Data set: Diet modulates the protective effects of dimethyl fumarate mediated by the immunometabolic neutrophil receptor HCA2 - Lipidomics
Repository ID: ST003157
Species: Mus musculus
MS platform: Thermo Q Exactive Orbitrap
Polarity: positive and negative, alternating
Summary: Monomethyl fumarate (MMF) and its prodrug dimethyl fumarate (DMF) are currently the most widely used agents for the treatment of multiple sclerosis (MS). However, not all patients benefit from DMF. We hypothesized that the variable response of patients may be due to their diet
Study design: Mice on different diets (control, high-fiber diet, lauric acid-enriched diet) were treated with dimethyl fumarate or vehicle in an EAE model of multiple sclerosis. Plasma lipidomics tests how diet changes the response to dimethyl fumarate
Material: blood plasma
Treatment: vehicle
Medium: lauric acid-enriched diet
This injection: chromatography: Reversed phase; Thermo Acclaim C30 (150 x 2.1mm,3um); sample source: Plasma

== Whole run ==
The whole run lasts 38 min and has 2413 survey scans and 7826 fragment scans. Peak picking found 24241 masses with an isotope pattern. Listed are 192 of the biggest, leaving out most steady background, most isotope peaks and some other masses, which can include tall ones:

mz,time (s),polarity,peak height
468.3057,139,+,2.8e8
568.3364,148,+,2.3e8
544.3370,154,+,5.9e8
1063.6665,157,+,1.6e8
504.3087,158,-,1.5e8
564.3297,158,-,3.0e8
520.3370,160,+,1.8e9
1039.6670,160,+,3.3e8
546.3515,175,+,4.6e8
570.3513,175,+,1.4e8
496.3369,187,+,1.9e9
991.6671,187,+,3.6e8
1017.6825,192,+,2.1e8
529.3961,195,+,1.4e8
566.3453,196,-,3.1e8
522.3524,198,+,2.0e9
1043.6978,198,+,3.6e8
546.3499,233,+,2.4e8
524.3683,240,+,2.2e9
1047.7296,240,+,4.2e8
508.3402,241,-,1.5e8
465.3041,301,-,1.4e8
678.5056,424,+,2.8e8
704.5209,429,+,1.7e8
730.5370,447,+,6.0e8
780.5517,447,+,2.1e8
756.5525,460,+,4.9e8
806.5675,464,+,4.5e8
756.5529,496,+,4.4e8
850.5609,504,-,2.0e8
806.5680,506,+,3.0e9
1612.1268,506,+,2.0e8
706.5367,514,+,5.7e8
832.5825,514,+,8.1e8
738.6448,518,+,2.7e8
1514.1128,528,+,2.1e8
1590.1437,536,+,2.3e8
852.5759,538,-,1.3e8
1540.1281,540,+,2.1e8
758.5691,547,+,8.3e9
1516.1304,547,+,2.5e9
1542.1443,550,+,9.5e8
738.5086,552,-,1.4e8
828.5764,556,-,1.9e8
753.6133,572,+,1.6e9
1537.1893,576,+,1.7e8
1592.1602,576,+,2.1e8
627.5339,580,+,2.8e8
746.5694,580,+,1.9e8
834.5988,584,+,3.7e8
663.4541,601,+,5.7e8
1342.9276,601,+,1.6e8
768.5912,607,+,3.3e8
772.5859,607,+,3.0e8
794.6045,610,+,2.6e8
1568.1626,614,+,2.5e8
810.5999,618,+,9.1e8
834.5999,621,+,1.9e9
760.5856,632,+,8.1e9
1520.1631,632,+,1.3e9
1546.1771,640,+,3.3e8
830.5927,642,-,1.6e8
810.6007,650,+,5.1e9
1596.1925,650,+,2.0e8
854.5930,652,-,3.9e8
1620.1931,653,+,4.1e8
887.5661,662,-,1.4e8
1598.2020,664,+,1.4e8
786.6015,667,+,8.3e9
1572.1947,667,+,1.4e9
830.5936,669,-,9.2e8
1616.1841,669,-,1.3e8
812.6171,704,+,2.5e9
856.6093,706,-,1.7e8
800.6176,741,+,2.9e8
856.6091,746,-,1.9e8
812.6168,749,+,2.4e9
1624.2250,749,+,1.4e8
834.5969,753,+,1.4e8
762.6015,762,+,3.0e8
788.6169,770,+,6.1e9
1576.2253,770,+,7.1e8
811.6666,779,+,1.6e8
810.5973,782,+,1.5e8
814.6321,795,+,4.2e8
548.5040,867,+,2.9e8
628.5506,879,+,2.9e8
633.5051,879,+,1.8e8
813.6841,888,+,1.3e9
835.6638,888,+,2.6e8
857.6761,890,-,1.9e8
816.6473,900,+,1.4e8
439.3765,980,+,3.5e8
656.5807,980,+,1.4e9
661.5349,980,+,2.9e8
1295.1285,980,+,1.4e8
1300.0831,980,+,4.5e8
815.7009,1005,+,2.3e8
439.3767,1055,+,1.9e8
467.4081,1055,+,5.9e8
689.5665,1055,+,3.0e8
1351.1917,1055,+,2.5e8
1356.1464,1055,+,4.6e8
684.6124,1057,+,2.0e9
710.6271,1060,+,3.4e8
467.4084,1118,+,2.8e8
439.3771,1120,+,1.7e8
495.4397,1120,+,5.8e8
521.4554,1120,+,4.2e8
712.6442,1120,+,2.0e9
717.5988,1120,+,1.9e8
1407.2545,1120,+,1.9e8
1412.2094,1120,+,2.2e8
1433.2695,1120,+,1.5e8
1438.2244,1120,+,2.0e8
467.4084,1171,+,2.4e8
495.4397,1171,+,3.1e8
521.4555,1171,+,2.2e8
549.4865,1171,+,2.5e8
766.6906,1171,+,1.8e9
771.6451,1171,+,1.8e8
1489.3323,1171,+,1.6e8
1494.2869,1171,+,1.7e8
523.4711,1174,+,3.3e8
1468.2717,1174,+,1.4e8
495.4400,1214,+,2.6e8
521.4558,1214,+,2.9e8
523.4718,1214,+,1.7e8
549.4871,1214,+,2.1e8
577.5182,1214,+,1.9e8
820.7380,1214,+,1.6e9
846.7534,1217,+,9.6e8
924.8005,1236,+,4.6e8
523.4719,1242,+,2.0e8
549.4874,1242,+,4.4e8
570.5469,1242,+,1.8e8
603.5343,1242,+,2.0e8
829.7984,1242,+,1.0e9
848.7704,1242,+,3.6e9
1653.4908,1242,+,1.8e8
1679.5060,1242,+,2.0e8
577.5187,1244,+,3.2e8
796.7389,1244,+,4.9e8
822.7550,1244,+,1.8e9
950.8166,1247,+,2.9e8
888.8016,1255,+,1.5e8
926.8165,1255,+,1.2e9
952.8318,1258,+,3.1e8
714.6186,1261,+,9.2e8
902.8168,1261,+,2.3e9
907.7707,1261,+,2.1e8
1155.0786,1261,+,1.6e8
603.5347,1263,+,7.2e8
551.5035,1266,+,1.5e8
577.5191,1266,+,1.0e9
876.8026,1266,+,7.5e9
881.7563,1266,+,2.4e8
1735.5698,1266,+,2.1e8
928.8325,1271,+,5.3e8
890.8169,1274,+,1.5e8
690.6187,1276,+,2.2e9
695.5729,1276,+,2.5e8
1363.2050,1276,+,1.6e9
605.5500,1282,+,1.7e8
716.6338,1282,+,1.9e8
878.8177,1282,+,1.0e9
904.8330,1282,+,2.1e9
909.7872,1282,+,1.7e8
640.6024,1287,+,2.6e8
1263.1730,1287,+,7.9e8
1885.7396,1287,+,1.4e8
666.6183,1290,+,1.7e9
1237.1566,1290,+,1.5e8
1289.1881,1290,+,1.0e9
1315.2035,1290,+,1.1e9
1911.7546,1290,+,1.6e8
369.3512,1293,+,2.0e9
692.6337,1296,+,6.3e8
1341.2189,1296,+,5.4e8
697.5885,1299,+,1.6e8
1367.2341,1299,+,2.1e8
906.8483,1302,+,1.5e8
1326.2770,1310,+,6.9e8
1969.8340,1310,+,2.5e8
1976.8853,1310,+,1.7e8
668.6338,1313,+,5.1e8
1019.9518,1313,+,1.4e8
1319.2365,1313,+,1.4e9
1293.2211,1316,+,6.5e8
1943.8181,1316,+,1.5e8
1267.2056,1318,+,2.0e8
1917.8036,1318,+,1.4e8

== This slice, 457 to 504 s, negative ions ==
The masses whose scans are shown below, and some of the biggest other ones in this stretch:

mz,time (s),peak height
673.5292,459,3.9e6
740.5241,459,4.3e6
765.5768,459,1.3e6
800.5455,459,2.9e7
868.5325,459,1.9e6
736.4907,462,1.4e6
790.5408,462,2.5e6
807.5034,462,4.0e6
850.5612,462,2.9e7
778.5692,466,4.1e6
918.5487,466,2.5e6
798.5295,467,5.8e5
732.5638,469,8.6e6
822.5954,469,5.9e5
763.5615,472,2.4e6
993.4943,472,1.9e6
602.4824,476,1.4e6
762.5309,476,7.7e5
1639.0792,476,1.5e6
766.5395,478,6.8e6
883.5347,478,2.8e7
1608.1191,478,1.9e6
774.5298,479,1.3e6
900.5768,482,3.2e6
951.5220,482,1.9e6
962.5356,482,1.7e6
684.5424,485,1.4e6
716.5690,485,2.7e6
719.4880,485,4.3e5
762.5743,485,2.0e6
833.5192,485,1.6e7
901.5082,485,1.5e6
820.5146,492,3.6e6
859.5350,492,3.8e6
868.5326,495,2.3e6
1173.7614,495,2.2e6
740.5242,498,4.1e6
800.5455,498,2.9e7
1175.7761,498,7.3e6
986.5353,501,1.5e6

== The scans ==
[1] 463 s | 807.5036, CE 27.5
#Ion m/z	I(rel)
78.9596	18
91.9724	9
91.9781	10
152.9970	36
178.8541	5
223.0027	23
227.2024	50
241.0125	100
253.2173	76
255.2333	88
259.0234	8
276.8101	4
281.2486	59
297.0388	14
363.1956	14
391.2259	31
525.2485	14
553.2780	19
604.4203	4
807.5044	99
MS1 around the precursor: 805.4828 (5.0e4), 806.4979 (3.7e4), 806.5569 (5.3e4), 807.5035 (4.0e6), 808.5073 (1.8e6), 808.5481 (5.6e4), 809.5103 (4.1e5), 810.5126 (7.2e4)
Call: Lipid: PI 32:1 (C41H77O13P, [M-H]-).
Peaks: 807.5044: C41H76O13P- precursor; 553.2780: C25H46O11P-; 525.2485: C23H42O11P-; 297.0388: C9H14O9P-; 281.2486: C18H33O2-; 255.2333: C16H31O2-; 253.2173: C16H29O2-; 241.0125: C6H10O8P-; 227.2024: C14H27O2-; 152.9970: C3H6O5P-; 78.9596: O3P-

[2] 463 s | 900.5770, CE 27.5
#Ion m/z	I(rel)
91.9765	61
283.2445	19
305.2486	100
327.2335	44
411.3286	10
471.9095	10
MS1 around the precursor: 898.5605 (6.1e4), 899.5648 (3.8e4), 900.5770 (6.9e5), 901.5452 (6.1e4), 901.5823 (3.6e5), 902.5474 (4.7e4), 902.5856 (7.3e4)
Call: The ion is C51H83NO10P-. Confidence 1.00.
Peaks: 305.2486: C20H33O2-; 283.2445: C21H31-

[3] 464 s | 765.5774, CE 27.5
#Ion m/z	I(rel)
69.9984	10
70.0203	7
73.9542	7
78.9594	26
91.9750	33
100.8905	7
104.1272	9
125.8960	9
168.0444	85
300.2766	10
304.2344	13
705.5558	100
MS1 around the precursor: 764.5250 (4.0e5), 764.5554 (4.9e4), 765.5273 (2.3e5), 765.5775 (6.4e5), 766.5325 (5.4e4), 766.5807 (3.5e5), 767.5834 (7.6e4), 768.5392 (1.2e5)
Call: Likely the lipid SM 34:0;O3 (C39H81N2O7P, [M+HCOO]-). Confidence 0.85.
Peaks: 705.5558: C38H78N2O7P-; 168.0444: C4H11NO4P-; 78.9594: O3P-

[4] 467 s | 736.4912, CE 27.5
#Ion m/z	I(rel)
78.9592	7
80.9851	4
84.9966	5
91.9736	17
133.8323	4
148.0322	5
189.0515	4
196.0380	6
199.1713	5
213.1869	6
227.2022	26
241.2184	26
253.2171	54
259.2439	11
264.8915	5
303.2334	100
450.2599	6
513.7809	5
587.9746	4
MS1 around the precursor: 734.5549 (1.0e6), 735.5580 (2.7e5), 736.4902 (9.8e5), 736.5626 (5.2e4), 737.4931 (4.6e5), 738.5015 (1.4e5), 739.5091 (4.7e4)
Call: Lipid: PE 16:1_20:4 (C41H72NO8P, [M-H]-).
Peaks: 303.2334: C20H31O2-; 259.2439: C19H31-; 253.2171: C16H29O2-; 241.2184: C15H29O2-; 227.2022: C14H27O2-; 213.1869: C13H25O2-; 199.1713: C12H23O2-; 196.0380: C5H11NO5P-; 78.9592: O3P-

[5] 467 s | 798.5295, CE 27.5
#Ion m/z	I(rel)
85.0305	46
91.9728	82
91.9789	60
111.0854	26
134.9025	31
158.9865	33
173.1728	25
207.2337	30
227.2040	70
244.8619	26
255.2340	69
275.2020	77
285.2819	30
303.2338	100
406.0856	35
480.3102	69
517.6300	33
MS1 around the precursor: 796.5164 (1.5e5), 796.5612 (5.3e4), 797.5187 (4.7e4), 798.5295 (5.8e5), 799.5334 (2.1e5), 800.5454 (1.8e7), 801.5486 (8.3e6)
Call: Likely the lipid PC 34:4 (C42H76NO8P, [M+HCOO]-). Confidence 0.71.
Peaks: 480.3102: C23H47NO7P-; 303.2338: C20H31O2-; 285.2819: C18H37O2-; 275.2020: C18H27O2-; 255.2340: C16H31O2-; 227.2040: C14H27O2-; 158.9865: C5H4O4P-; 85.0305: C4H5O2-

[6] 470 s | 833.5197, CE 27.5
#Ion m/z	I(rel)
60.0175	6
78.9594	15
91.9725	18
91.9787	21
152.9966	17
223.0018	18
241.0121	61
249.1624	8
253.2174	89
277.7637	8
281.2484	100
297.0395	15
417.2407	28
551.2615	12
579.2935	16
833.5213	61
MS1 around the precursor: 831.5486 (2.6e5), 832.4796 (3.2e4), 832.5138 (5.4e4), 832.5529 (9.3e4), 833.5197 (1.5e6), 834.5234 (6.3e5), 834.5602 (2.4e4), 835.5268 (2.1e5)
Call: [M-H]- of PI 16:1_18:1, C43H79O13P (rule-based lipid annotation).
Peaks: 833.5213: C43H78O13P- precursor; 579.2935: C27H48O11P-; 551.2615: C25H44O11P-; 417.2407: C21H38O6P-; 281.2484: C18H33O2-; 253.2174: C16H29O2-; 249.1624: C12H26O3P-; 241.0121: C6H10O8P-; 223.0018: C6H8O7P-; 152.9966: C3H6O5P-; 78.9594: O3P-

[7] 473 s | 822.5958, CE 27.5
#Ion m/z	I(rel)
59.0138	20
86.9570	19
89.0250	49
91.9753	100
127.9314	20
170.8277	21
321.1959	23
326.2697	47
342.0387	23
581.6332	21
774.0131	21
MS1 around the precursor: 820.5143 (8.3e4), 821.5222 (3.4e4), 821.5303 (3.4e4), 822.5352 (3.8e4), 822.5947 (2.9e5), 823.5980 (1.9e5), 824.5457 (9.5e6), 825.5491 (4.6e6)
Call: Fragments with one fitting formula: 89.0250 C3H5O3-, 59.0138 C2H3O2-.

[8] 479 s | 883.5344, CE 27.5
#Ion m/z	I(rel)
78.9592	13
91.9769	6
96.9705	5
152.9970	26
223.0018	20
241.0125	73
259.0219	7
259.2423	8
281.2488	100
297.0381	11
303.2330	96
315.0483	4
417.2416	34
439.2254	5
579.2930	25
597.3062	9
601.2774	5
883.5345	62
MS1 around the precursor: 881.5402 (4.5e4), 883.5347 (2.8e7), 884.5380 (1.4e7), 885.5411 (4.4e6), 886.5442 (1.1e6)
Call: Level 3: PI 18:1_20:4 | C47H81O13P | [M-H]-.
Peaks: 883.5345: C47H80O13P- precursor; 601.2774: C29H46O11P-; 597.3062: C27H50O12P-; 579.2930: C27H48O11P-; 439.2254: C23H36O6P-; 303.2330: C20H31O2-; 281.2488: C18H33O2-; 259.2423: C19H31-; 241.0125: C6H10O8P-; 223.0018: C6H8O7P-; 152.9970: C3H6O5P-; 96.9705: H2O4P-; 78.9592: O3P-

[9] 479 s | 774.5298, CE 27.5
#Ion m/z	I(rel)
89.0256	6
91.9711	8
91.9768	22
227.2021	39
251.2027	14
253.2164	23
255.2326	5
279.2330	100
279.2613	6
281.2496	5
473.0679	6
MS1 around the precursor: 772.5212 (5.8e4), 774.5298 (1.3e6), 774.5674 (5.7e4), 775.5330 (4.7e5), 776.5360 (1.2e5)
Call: Likely formula C40H76NO8P ([M+HCOO]-, ion C41H77NO10P-). Confidence 0.93. Likely class: Glycerophospholipids.
Peaks: 281.2496: C18H33O2-; 279.2330: C18H31O2-; 255.2326: C16H31O2-; 253.2164: C16H29O2-; 251.2027: C16H27O2-; 227.2021: C14H27O2-; 89.0256: C3H5O3-

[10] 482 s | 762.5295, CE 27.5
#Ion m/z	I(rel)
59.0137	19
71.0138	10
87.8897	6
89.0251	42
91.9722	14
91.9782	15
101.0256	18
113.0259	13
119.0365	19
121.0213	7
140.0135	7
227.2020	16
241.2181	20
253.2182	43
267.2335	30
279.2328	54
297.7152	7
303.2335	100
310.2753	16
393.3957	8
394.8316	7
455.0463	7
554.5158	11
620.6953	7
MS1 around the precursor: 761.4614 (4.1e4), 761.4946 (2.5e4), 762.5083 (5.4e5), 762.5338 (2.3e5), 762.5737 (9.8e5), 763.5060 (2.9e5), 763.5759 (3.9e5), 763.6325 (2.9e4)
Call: Fragments with one fitting formula: 113.0259 C5H5O3-, 89.0251 C3H5O3-, 71.0138 C3H3O2-, 59.0137 C2H3O2-. The spectrum may be mixed.

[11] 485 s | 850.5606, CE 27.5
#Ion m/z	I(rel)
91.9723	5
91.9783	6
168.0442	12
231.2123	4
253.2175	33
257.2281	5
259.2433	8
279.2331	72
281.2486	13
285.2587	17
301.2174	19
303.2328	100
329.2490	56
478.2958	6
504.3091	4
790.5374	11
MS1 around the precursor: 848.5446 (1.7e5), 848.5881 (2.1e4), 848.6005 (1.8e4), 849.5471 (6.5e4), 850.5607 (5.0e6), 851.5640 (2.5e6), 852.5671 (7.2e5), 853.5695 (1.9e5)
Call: [M+HCOO]- of PC 38:6, C46H80NO8P (rule-based lipid annotation).
Peaks: 790.5374: C45H77NO8P-; 504.3091: C25H47NO7P-; 478.2958: C23H45NO7P-; 329.2490: C22H33O2-; 303.2328: C20H31O2-; 301.2174: C20H29O2-; 285.2587: C21H33-; 281.2486: C18H33O2-; 279.2331: C18H31O2-; 259.2433: C19H31-; 257.2281: C19H29-; 253.2175: C16H29O2-; 231.2123: C17H27-; 168.0442: C4H11NO4P-

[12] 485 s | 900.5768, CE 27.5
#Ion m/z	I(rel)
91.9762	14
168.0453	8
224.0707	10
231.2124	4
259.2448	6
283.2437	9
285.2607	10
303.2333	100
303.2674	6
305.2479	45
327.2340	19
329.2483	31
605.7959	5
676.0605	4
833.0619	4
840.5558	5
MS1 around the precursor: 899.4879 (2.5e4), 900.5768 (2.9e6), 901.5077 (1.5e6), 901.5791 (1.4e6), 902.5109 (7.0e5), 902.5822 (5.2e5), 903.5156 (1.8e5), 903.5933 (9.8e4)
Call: Fragments are those of a phosphatidylcholine. Mass fits PC 42:9, C50H82NO8P, as [M+HCOO]-.
Peaks: 840.5558: C49H79NO8P-; 329.2483: C22H33O2-; 305.2479: C20H33O2-; 303.2333: C20H31O2-; 285.2607: C21H33-; 283.2437: C21H31-; 259.2448: C19H31-; 231.2124: C17H27-; 168.0453: C11H6NO-

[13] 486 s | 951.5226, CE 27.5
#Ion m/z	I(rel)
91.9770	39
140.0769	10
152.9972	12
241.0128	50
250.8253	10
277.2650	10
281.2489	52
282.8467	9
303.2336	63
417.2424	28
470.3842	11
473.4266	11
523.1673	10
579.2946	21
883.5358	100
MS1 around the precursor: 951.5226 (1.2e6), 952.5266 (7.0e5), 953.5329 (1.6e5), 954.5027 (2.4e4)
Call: Comes out with scan 8, and together they fit one molecule, C47H81O13P, as [M-H]- there and [M-H+HCOONa]- here. [M-H+HCOONa]- of PI 38:5, C47H81O13P. This ion alone may not settle the call. Confidence 0.93.

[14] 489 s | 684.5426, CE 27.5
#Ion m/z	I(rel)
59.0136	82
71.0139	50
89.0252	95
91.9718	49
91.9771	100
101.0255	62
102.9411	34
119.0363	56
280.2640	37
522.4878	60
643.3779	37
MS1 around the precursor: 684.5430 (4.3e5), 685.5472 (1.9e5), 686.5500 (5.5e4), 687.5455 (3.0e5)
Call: The ion is C39H74NO8-. Confidence 0.99.
Peaks: 522.4878: C33H64NO3-; 280.2640: C18H34NO-; 119.0363: C4H7O4-; 101.0255: C4H5O3-; 89.0252: C3H5O3-; 71.0139: C3H3O2-; 59.0136: C2H3O2-

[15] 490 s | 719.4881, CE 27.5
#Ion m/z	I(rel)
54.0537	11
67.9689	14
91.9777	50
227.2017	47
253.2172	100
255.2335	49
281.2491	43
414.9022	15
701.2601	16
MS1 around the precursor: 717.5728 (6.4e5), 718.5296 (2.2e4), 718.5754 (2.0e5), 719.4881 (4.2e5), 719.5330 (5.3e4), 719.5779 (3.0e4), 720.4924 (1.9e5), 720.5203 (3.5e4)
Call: Tentative composition C38H72O10P-.
Peaks: 281.2491: C18H33O2-; 255.2335: C16H31O2-; 253.2172: C16H29O2-; 227.2017: C14H27O2-

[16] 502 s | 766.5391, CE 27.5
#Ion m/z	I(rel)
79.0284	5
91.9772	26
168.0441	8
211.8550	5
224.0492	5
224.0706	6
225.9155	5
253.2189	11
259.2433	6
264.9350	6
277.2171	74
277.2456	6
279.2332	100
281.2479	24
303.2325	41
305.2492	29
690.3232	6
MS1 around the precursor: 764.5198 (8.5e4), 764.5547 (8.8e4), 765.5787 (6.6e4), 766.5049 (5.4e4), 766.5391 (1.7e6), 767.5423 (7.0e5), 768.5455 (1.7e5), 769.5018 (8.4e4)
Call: [M-H]- of PE 38:4, C43H78NO8P. Confidence 0.95.
Peaks: 305.2492: C20H33O2-; 303.2325: C20H31O2-; 281.2479: C18H33O2-; 279.2332: C18H31O2-; 277.2171: C18H29O2-; 259.2433: C19H31-; 253.2189: C16H29O2-; 224.0492: C10H11NO3P-; 168.0441: C4H11NO4P-

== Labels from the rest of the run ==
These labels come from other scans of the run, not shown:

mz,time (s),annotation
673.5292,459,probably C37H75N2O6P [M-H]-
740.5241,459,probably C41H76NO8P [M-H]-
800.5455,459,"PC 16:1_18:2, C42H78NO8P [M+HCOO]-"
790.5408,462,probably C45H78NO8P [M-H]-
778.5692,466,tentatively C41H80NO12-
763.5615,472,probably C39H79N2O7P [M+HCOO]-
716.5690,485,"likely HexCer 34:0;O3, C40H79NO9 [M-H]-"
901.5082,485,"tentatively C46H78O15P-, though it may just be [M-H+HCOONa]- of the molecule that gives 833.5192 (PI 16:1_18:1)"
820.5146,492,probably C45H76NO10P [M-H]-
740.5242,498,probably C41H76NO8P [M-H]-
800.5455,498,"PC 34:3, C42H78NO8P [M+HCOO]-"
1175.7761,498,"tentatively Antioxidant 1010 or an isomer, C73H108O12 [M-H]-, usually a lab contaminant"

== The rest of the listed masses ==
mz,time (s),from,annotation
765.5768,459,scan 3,"likely SM 34:0;O3, C39H81N2O7P [M+HCOO]-"
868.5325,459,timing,probably [M+HCOO+HCOONa]- of the molecule that gives 800.5455 (PC 16:1_18:2)
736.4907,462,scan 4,"PE 16:1_20:4, C41H72NO8P [M-H]-"
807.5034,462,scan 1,"PI 32:1, C41H77O13P [M-H]-"
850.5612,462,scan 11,"PC 38:6, C46H80NO8P [M+HCOO]-"
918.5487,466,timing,probably [M+HCOO+HCOONa]- of the molecule that gives 850.5612 (PC 38:6)
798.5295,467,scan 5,"likely PC 34:4, C42H76NO8P [M+HCOO]-"
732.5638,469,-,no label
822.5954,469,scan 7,no label
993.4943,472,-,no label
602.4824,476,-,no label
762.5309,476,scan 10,no label
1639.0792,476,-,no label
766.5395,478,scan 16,"PE 38:4, C43H78NO8P [M-H]-"
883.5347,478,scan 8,"PI 18:1_20:4, C47H81O13P [M-H]-"
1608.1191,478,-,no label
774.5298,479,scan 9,probably C40H76NO8P [M+HCOO]-
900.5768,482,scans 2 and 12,"PC 42:9, C50H82NO8P [M+HCOO]-"
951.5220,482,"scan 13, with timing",probably [M-H+HCOONa]- of the molecule that gives 883.5347 (PI 18:1_20:4)
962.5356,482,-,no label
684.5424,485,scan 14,C39H74NO8-
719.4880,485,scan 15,tentatively C38H72O10P-
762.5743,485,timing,probably [M+HCOO]- of the molecule that gives 716.5690 (likely HexCer 34:0;O3)
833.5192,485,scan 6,"PI 16:1_18:1, C43H79O13P [M-H]-"
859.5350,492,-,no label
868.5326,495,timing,probably [M+HCOO+HCOONa]- of the molecule that gives 800.5455 (PC 34:3)
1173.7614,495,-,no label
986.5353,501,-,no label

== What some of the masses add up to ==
- At 459 s, 2 masses probably come from one molecule, PC 16:1_18:2 (C42H78NO8P): 800.5455 [M+HCOO]- and 868.5325 [M+HCOO+HCOONa]-.
- At 462 s, 2 masses probably come from one molecule, PC 38:6 (C46H80NO8P): 850.5612 [M+HCOO]- and 918.5487 [M+HCOO+HCOONa]-.
- At 478 s, 2 masses probably come from one molecule, PI 18:1_20:4 (C47H81O13P): 883.5347 [M-H]- and 951.5220 [M-H+HCOONa]-.
- At 485 s, 2 masses probably come from one molecule, likely HexCer 34:0;O3 (C40H79NO9): 716.5690 [M-H]- and 762.5743 [M+HCOO]-.
- At 498 s, 2 masses probably come from one molecule, PC 34:3 (C42H78NO8P): 800.5455 [M+HCOO]- and 868.5326 [M+HCOO+HCOONa]-.